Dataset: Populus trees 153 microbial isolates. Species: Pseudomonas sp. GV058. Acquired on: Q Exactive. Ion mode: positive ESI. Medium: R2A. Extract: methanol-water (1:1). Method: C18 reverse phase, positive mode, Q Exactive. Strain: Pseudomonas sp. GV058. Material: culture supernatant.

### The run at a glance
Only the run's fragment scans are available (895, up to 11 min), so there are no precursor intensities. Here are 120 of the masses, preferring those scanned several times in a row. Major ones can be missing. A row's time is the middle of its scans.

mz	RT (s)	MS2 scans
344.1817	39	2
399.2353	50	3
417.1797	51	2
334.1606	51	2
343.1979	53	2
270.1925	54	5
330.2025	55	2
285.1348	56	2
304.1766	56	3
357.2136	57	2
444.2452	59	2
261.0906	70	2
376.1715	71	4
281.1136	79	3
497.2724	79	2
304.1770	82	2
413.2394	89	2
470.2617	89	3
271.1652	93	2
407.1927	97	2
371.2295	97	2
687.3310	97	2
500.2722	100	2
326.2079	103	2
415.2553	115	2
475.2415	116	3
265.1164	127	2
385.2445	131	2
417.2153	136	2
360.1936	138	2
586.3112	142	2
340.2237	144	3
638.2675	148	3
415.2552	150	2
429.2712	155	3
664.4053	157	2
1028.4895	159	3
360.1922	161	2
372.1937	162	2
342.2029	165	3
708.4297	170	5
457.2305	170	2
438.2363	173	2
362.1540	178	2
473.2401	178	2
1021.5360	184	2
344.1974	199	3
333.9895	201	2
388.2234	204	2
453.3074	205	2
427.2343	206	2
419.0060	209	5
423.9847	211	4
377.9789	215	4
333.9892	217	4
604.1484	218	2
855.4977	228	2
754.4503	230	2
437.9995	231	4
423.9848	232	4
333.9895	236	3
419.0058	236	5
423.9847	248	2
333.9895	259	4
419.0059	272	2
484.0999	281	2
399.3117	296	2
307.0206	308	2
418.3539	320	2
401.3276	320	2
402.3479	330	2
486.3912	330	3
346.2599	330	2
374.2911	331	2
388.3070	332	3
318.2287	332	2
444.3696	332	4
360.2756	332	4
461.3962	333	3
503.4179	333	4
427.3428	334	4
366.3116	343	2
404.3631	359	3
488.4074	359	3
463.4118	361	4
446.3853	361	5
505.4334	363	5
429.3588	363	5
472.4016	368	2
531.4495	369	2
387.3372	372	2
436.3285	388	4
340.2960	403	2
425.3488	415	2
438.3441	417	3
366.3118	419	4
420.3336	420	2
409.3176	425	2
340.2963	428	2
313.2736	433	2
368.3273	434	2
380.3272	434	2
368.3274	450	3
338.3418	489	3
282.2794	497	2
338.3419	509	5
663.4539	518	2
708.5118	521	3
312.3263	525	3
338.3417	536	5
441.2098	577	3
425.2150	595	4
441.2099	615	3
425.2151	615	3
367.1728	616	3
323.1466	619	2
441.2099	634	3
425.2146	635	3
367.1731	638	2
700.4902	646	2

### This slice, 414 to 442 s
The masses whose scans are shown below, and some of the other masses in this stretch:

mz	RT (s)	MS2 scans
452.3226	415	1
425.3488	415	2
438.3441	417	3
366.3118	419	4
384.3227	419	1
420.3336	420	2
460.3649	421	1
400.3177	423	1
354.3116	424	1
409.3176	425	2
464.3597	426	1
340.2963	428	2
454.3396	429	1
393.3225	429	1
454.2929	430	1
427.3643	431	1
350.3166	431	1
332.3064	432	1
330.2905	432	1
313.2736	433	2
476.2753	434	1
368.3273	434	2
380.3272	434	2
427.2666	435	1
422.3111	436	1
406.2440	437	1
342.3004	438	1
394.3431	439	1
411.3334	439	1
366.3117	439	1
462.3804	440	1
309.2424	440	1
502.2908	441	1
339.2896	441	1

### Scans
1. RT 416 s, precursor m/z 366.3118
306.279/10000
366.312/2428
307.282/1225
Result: C21H40N3O2+; most likely C21H39N3O2 as [M+H]+. No structure assigned. Confidence 0.87.
Possible structures for C21H39N3O2 [M+H]+ (probability): C=C(CCC(C)C)C1CCC(C)(O)C2CCC(O)(CCNC(=N)N)C2C1 (in silico) (8%); 2-[2-(carbamoylamino)ethenyl]octadec-9-enamide, CCCCCCCCC=CCCCCCCC(C=CNC(N)=O)C(N)=O (3%); other (89%)
Fragment ions: 366.312 C21H40N3O2+ precursor; 306.279 C20H36NO+ loss of CH4N2O

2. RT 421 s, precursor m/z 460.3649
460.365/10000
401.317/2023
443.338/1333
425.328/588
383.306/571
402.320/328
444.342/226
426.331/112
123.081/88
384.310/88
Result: Best ion formula, uncertain: C26H46N5O2+. Confidence 0.69.
Fragment ions: 460.365 C26H46N5O2+ precursor; 443.338 C26H43N4O2+ loss of NH3; 425.328 C26H41N4O+ loss of H2O + NH3; 401.317 C25H41N2O2+ loss of CH5N3; 383.306 C25H39N2O+ loss of CH7N3O; 123.081 C8H11O+

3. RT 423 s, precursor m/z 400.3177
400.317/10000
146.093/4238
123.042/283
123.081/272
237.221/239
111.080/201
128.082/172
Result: Small ions: 146.093 C5H12N3O2+, 123.081 C8H11O+. Ranked ion formulas (unconfirmed): C21H42N3O4+ 0.14. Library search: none.

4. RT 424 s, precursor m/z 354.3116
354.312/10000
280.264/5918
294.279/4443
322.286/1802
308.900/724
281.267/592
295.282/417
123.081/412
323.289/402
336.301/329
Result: C20H40N3O2+; most likely C20H39N3O2 as [M+H]+. No structure assigned. Confidence 0.86.
Fragment ions: 354.312 C20H40N3O2+ precursor; 336.301 C20H38N3O+ loss of H2O; 322.286 C19H36N3O+ loss of CH4O; 294.279 C19H36NO+ loss of CH4N2O; 280.264 C18H34NO+ loss of C2H6N2O; 123.081 C8H11O+

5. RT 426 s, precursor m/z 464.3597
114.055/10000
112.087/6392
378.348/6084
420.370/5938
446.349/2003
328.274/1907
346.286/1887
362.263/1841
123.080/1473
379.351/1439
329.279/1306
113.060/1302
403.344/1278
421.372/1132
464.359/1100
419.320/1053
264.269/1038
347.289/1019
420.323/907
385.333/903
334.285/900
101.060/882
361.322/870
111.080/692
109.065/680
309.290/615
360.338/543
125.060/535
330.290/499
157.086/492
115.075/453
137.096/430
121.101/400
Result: Precursor loses H2O to 446.349, CO2 to 420.370. Ranked ion formulas (unconfirmed): C25H46N5O3+ 0.76. Top candidate: [M+H]+ of C25H45N5O3. If C25H46N5O3+: fragment formulas: 446.349 C25H44N5O2+, 420.370 C24H46N5O+, 420.323 C24H42N3O3+, 403.344 C24H43N4O+, 385.333 C24H41N4+, 378.348 C23H44N3O+, 361.322 C23H41N2O+, 360.338 C23H42N3+, 346.286 C21H36N3O+, 334.285 C20H36N3O+, 330.290 C21H36N3+, 328.274 C21H34N3+, 309.290 C19H37N2O+, 264.269 C18H34N+, 157.086 C8H13O3+, 137.096 C9H13O+, 125.060 C7H9O2+, 123.080 C8H11O+, 121.101 C9H13+, 115.075 C6H11O2+, 114.055 C5H8NO2+, 113.060 C6H9O2+, 112.087 C5H10N3+, 111.080 C7H11O+, 109.065 C7H9O+, 101.060 C5H9O2+. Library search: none.

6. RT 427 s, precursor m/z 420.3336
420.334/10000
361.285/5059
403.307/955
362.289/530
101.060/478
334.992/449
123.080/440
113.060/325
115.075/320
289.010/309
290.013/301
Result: Best ion formula, uncertain: C23H42N5O2+. Confidence 0.51.
Fragment ions: 420.334 C23H42N5O2+ precursor; 403.307 C23H39N4O2+ loss of NH3; 361.285 C22H37N2O2+ loss of CH5N3; 123.080 C8H11O+; 115.075 C6H11O2+; 113.060 C6H9O2+; 101.060 C5H9O2+

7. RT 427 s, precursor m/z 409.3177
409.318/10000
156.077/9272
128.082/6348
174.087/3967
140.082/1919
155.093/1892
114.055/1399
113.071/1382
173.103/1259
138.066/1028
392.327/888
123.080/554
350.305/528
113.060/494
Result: Ranked ion formulas (unconfirmed): C22H41N4O3+ 0.90. Top candidate: [M+H]+ of C22H40N4O3. If C22H41N4O3+: assigned product ions: 174.087 C6H12N3O3+, 173.103 C6H13N4O2+, 156.077 C6H10N3O2+, 155.093 C6H11N4O+, 140.082 C6H10N3O+, 138.066 C6H8N3O+, 128.082 C5H10N3O+, 123.080 C8H11O+, 114.055 C5H8NO2+, 113.071 C5H9N2O+, 113.060 C6H9O2+. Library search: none.

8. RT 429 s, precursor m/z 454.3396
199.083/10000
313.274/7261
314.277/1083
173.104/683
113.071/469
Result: Ranked ion formulas (unconfirmed): C23H44N5O4+ 0.50. Top candidate: [M+H]+ of C23H43N5O4. If C23H44N5O4+: assigned product ions: 313.274 C19H37O3+, 199.083 C7H11N4O3+, 173.104 C6H13N4O2+, 113.071 C5H9N2O+. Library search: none.

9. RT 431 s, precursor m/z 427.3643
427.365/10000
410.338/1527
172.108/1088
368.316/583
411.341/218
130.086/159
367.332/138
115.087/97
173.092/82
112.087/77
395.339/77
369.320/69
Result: Likely CCCCCCCCCCCCCCCC(=O)NC(CCCN=C(N)N)C(=O)OC or a close isomer (C23H46N4O3, [M+H]+). Confidence 0.74. Likely class: Carboxylic acids and derivatives.
Fragment ions: 427.365 C23H47N4O3+ precursor; 410.338 C23H44N3O3+ loss of NH3; 395.339 C22H43N4O2+ loss of CH4O; 368.316 C22H42NO3+ loss of CH5N3; 367.332 C22H43N2O2+ loss of CH4N2O; 173.092 C7H13N2O3+; 172.108 C7H14N3O2+; 130.086 C6H12NO2+; 115.087 C5H11N2O+; 112.087 C5H10N3+

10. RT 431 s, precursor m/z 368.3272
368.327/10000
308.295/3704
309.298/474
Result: Best ion formula, uncertain: C21H42N3O2+. This scan alone may not settle the call. Confidence 0.87.
Fragment ions: 368.327 C21H42N3O2+ precursor; 308.295 C20H38NO+ loss of CH4N2O

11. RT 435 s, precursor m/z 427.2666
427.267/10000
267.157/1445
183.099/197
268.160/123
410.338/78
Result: Best ion formula, uncertain: C21H40NaO7+. Confidence 0.82.
Fragment ions: 427.267 C21H40NaO7+ precursor; 267.157 C13H24NaO4+ loss of C8H16O3; 183.099 C8H16NaO3+

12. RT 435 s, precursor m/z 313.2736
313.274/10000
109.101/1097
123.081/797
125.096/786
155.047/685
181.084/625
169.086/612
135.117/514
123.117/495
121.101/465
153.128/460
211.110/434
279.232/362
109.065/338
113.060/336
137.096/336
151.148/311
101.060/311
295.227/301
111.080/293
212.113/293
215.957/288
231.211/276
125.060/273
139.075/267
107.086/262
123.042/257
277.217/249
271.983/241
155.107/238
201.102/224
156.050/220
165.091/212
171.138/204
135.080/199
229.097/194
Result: Best ion formula, uncertain: C19H37O3+. Confidence 0.73.
Fragment ions: 313.274 C19H37O3+ precursor; 279.232 C18H31O2+; 231.211 C17H27+; 171.138 C10H19O2+ loss of C9H18O; 155.107 C9H15O2+ loss of C10H22O; 153.128 C10H17O+ loss of C9H20O2; 151.148 C11H19+ loss of C8H18O3; 139.075 C8H11O2+; 137.096 C9H13O+; 135.117 C10H15+; 135.080 C9H11O+; 125.096 C8H13O+ loss of C11H24O2; 125.060 C7H9O2+; 123.117 C9H15+ loss of C10H22O3; 123.081 C8H11O+; 121.101 C9H13+; 113.060 C6H9O2+; 111.080 C7H11O+; 109.101 C8H13+; 109.065 C7H9O+; 107.086 C8H11+; 101.060 C5H9O2+

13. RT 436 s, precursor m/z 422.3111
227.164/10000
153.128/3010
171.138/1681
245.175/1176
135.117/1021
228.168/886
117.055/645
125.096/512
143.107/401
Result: Best ion formula, uncertain: C21H44NO7+.
Fragment ions: 245.175 C13H25O4+ loss of C8H19NO3; 227.164 C13H23O3+; 171.138 C10H19O2+; 153.128 C10H17O+; 143.107 C8H15O2+; 135.117 C10H15+; 125.096 C8H13O+; 117.055 C5H9O3+

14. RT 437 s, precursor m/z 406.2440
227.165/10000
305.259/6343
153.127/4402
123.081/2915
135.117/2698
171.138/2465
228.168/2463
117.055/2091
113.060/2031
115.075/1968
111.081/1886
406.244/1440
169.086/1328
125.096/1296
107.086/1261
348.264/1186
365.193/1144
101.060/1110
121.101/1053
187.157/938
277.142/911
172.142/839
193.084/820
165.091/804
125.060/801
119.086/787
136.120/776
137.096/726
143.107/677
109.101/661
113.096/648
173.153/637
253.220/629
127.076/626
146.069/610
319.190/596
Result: Best ion formula, uncertain: C19H36NO8+. This scan alone may not settle the call. Confidence 0.71.
Fragment ions: 406.244 C19H36NO8+ precursor; 227.165 C13H23O3+ loss of C6H13NO5; 173.153 C10H21O2+; 171.138 C10H19O2+; 169.086 C9H13O3+; 165.091 C10H13O2+; 153.127 C10H17O+; 143.107 C8H15O2+; 137.096 C9H13O+; 135.117 C10H15+; 127.076 C7H11O2+; 125.096 C8H13O+; 125.060 C7H9O2+; 123.081 C8H11O+; 121.101 C9H13+; 119.086 C9H11+; 117.055 C5H9O3+; 115.075 C6H11O2+; 113.096 C7H13O+; 113.060 C6H9O2+; 111.081 C7H11O+; 109.101 C8H13+; 107.086 C8H11+; 101.060 C5H9O2+

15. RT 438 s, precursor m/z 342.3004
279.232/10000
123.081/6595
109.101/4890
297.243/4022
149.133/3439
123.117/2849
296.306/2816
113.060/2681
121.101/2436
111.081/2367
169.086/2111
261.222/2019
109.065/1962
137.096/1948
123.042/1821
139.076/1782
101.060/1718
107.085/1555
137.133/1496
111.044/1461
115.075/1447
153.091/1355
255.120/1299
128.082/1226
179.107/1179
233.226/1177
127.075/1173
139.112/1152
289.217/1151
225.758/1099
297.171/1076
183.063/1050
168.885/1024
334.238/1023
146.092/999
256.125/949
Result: C20H40NO3+; most likely C20H36O3 as [M+NH4]+. No structure assigned. Confidence 0.82.
Fragment ions: 297.243 C18H33O3+ loss of C2H7N; 279.232 C18H31O2+; 261.222 C18H29O+; 233.226 C17H29+; 179.107 C11H15O2+; 169.086 C9H13O3+; 153.091 C9H13O2+; 149.133 C11H17+; 139.112 C9H15O+; 139.076 C8H11O2+; 137.133 C10H17+; 137.096 C9H13O+; 127.075 C7H11O2+; 123.117 C9H15+; 123.081 C8H11O+; 121.101 C9H13+; 115.075 C6H11O2+; 113.060 C6H9O2+; 111.081 C7H11O+; 111.044 C6H7O2+; 109.101 C8H13+; 109.065 C7H9O+; 107.085 C8H11+; 101.060 C5H9O2+

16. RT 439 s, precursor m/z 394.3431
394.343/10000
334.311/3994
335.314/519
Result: Best ion formula, uncertain: C23H44N3O2+. Confidence 0.79.
Possible structures for C23H43N3O2 [M+H]+ (probability): CCCCCCCCC(CCCC(=CC(=O)O)CN=C(N)N)C1CCCCC1 (20%); other (80%)
Fragment ions: 394.343 C23H44N3O2+ precursor; 334.311 C22H40NO+ loss of CH4N2O

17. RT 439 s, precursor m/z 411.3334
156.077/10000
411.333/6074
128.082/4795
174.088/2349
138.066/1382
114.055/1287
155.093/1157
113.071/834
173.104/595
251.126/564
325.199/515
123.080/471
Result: Best ion formula, uncertain: C22H43N4O3+. Confidence 0.53.
Fragment ions: 411.333 C22H43N4O3+ precursor; 174.088 C6H12N3O3+; 173.104 C6H13N4O2+; 156.077 C6H10N3O2+; 155.093 C6H11N4O+; 138.066 C6H8N3O+; 128.082 C5H10N3O+; 123.080 C8H11O+; 114.055 C5H8NO2+; 113.071 C5H9N2O+

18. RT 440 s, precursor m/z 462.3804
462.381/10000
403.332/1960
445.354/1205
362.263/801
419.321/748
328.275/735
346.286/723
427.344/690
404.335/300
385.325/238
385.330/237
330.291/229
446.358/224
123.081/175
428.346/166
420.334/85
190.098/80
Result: C26H48N5O2+; most likely C26H47N5O2 as [M+H]+. No structure assigned. Confidence 0.79.
Possible structures for C26H47N5O2 [M+H]+ (probability): CCCCCCCCC(CCCCC)CCC(NC1=NC=CC1)C(=CC(=O)O)CN=C(N)N (5%); CCCCCCCCC(CCC(C)C)CCC(NC1=NC=CC1)C(=CC(=O)O)CN=C(N)N (5%); other (90%)
Fragment ions: 462.381 C26H48N5O2+ precursor; 445.354 C26H45N4O2+ loss of NH3; 427.344 C26H43N4O+ loss of H2O + NH3; 420.334 C23H42N5O2+ loss of C3H6; 403.332 C25H43N2O2+ loss of CH5N3; 346.286 C21H36N3O+ loss of C5H12N2O; 330.291 C21H36N3+ loss of C5H12N2O2; 328.275 C21H34N3+ loss of C5H14N2O2; 190.098 C10H12N3O+; 123.081 C8H11O+

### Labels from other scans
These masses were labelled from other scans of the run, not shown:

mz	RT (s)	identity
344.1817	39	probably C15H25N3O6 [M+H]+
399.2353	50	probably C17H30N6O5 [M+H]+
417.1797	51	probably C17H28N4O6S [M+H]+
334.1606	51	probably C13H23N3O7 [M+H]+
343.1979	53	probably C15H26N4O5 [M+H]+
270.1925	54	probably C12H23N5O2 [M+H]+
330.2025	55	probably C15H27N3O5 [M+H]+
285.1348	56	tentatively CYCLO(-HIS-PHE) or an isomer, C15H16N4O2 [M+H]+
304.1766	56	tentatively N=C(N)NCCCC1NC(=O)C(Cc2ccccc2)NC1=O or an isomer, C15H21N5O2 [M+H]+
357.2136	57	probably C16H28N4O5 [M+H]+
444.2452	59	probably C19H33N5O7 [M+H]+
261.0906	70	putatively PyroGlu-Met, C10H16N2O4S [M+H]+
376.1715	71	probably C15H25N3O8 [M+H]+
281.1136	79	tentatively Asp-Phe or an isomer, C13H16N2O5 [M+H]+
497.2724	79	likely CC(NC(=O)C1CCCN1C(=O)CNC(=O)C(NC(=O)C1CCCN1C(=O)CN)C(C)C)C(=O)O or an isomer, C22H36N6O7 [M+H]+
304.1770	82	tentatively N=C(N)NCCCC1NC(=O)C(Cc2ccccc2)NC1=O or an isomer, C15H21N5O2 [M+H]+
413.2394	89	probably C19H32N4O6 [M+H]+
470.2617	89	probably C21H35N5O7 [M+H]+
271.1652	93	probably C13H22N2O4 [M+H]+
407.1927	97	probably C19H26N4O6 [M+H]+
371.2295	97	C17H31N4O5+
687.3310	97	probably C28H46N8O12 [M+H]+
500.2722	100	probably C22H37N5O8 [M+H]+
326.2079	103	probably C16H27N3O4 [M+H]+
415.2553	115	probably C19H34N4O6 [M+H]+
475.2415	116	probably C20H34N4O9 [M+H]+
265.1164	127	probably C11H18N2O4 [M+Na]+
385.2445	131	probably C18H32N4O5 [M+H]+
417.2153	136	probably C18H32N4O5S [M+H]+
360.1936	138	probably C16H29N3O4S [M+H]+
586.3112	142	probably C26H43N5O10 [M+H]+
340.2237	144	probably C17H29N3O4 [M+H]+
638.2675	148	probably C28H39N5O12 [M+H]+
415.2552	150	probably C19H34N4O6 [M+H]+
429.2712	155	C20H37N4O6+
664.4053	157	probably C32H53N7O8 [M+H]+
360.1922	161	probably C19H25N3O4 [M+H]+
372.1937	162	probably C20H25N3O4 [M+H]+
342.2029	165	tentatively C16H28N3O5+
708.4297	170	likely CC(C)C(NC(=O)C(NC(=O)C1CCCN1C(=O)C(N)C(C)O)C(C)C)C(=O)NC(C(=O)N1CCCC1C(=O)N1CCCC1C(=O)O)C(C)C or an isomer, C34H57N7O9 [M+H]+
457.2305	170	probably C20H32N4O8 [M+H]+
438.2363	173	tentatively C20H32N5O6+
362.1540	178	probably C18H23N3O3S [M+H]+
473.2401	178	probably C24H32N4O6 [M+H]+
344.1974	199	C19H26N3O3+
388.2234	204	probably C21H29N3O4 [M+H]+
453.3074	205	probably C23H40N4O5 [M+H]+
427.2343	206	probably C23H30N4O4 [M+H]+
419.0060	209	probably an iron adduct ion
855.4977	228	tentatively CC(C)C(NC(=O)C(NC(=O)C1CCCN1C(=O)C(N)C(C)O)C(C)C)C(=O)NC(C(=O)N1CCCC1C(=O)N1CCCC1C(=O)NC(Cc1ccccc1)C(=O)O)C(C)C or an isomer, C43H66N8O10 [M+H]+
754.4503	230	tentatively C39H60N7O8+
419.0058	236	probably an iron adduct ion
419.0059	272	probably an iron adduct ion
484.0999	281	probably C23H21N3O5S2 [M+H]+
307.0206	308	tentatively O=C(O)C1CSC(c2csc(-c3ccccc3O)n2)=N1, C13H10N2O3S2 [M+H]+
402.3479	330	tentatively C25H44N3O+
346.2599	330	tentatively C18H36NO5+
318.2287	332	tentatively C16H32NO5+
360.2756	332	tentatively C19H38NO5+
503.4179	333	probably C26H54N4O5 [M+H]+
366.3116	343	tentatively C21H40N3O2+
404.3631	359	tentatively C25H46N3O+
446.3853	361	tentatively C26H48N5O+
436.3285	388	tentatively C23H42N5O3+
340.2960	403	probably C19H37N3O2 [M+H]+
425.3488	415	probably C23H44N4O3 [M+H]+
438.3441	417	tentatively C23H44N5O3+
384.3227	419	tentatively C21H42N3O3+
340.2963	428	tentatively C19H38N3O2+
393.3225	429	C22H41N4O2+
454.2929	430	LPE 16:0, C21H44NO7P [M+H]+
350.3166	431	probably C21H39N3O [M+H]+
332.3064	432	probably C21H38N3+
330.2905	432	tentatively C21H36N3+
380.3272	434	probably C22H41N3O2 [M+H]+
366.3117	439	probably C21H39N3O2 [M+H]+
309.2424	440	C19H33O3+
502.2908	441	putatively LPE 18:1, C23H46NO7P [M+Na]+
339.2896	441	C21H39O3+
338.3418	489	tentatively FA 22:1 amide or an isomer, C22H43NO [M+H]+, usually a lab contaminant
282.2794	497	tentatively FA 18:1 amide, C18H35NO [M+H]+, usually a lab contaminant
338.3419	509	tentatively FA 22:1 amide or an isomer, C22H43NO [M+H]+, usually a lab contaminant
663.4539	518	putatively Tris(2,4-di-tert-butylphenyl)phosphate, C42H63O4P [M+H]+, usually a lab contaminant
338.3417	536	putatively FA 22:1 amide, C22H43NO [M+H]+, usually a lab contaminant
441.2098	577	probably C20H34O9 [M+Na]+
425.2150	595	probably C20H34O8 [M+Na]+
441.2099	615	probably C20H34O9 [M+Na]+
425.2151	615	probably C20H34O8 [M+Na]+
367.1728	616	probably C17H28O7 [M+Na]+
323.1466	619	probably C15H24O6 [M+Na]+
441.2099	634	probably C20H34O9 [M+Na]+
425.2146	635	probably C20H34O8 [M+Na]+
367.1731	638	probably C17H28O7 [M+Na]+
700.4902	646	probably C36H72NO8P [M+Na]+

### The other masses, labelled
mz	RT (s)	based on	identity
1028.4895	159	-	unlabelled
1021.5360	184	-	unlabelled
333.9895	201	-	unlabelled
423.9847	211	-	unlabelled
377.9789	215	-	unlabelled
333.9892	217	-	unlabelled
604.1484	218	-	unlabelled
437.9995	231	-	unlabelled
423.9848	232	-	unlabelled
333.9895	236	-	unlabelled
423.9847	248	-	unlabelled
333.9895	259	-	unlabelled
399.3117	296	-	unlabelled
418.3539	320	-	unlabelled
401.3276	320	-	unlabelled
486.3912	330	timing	probably [M+H-NH3]+ of the molecule that gives 503.4179 (C26H54N4O5)
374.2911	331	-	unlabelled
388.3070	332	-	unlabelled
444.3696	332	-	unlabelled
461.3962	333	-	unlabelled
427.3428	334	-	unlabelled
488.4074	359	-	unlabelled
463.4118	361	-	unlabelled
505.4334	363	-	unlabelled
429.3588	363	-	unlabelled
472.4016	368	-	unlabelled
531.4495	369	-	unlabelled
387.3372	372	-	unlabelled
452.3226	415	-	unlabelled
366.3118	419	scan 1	probably C21H39N3O2 [M+H]+
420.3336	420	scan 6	tentatively C23H42N5O2+
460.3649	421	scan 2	tentatively C26H46N5O2+
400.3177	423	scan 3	unlabelled
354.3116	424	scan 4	probably C20H39N3O2 [M+H]+
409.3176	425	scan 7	unlabelled
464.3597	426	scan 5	unlabelled
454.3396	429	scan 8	unlabelled
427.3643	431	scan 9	likely CCCCCCCCCCCCCCCC(=O)NC(CCCN=C(N)N)C(=O)OC or an isomer, C23H46N4O3 [M+H]+
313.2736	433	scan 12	tentatively C19H37O3+
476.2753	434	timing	probably [M+Na]+ of the molecule that gives 454.2929 (LPE 16:0)
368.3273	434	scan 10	tentatively C21H42N3O2+
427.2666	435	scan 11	tentatively C21H40NaO7+
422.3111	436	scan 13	tentatively C21H44NO7+
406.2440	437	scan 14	tentatively C19H36NO8+
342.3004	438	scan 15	probably C20H36O3 [M+NH4]+
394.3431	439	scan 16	tentatively C23H44N3O2+
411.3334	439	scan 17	tentatively C22H43N4O3+
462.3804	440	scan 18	probably C26H47N5O2 [M+H]+
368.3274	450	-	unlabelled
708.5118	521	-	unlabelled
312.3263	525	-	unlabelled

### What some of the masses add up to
- At 333 s, 2 masses probably come from one molecule, C26H54N4O5: 503.4179 [M+H]+ and 486.3912 [M+H-NH3]+.
- At 430 s, 2 masses probably come from one molecule, LPE 16:0 (C21H44NO7P): 454.2929 [M+H]+ and 476.2753 [M+Na]+.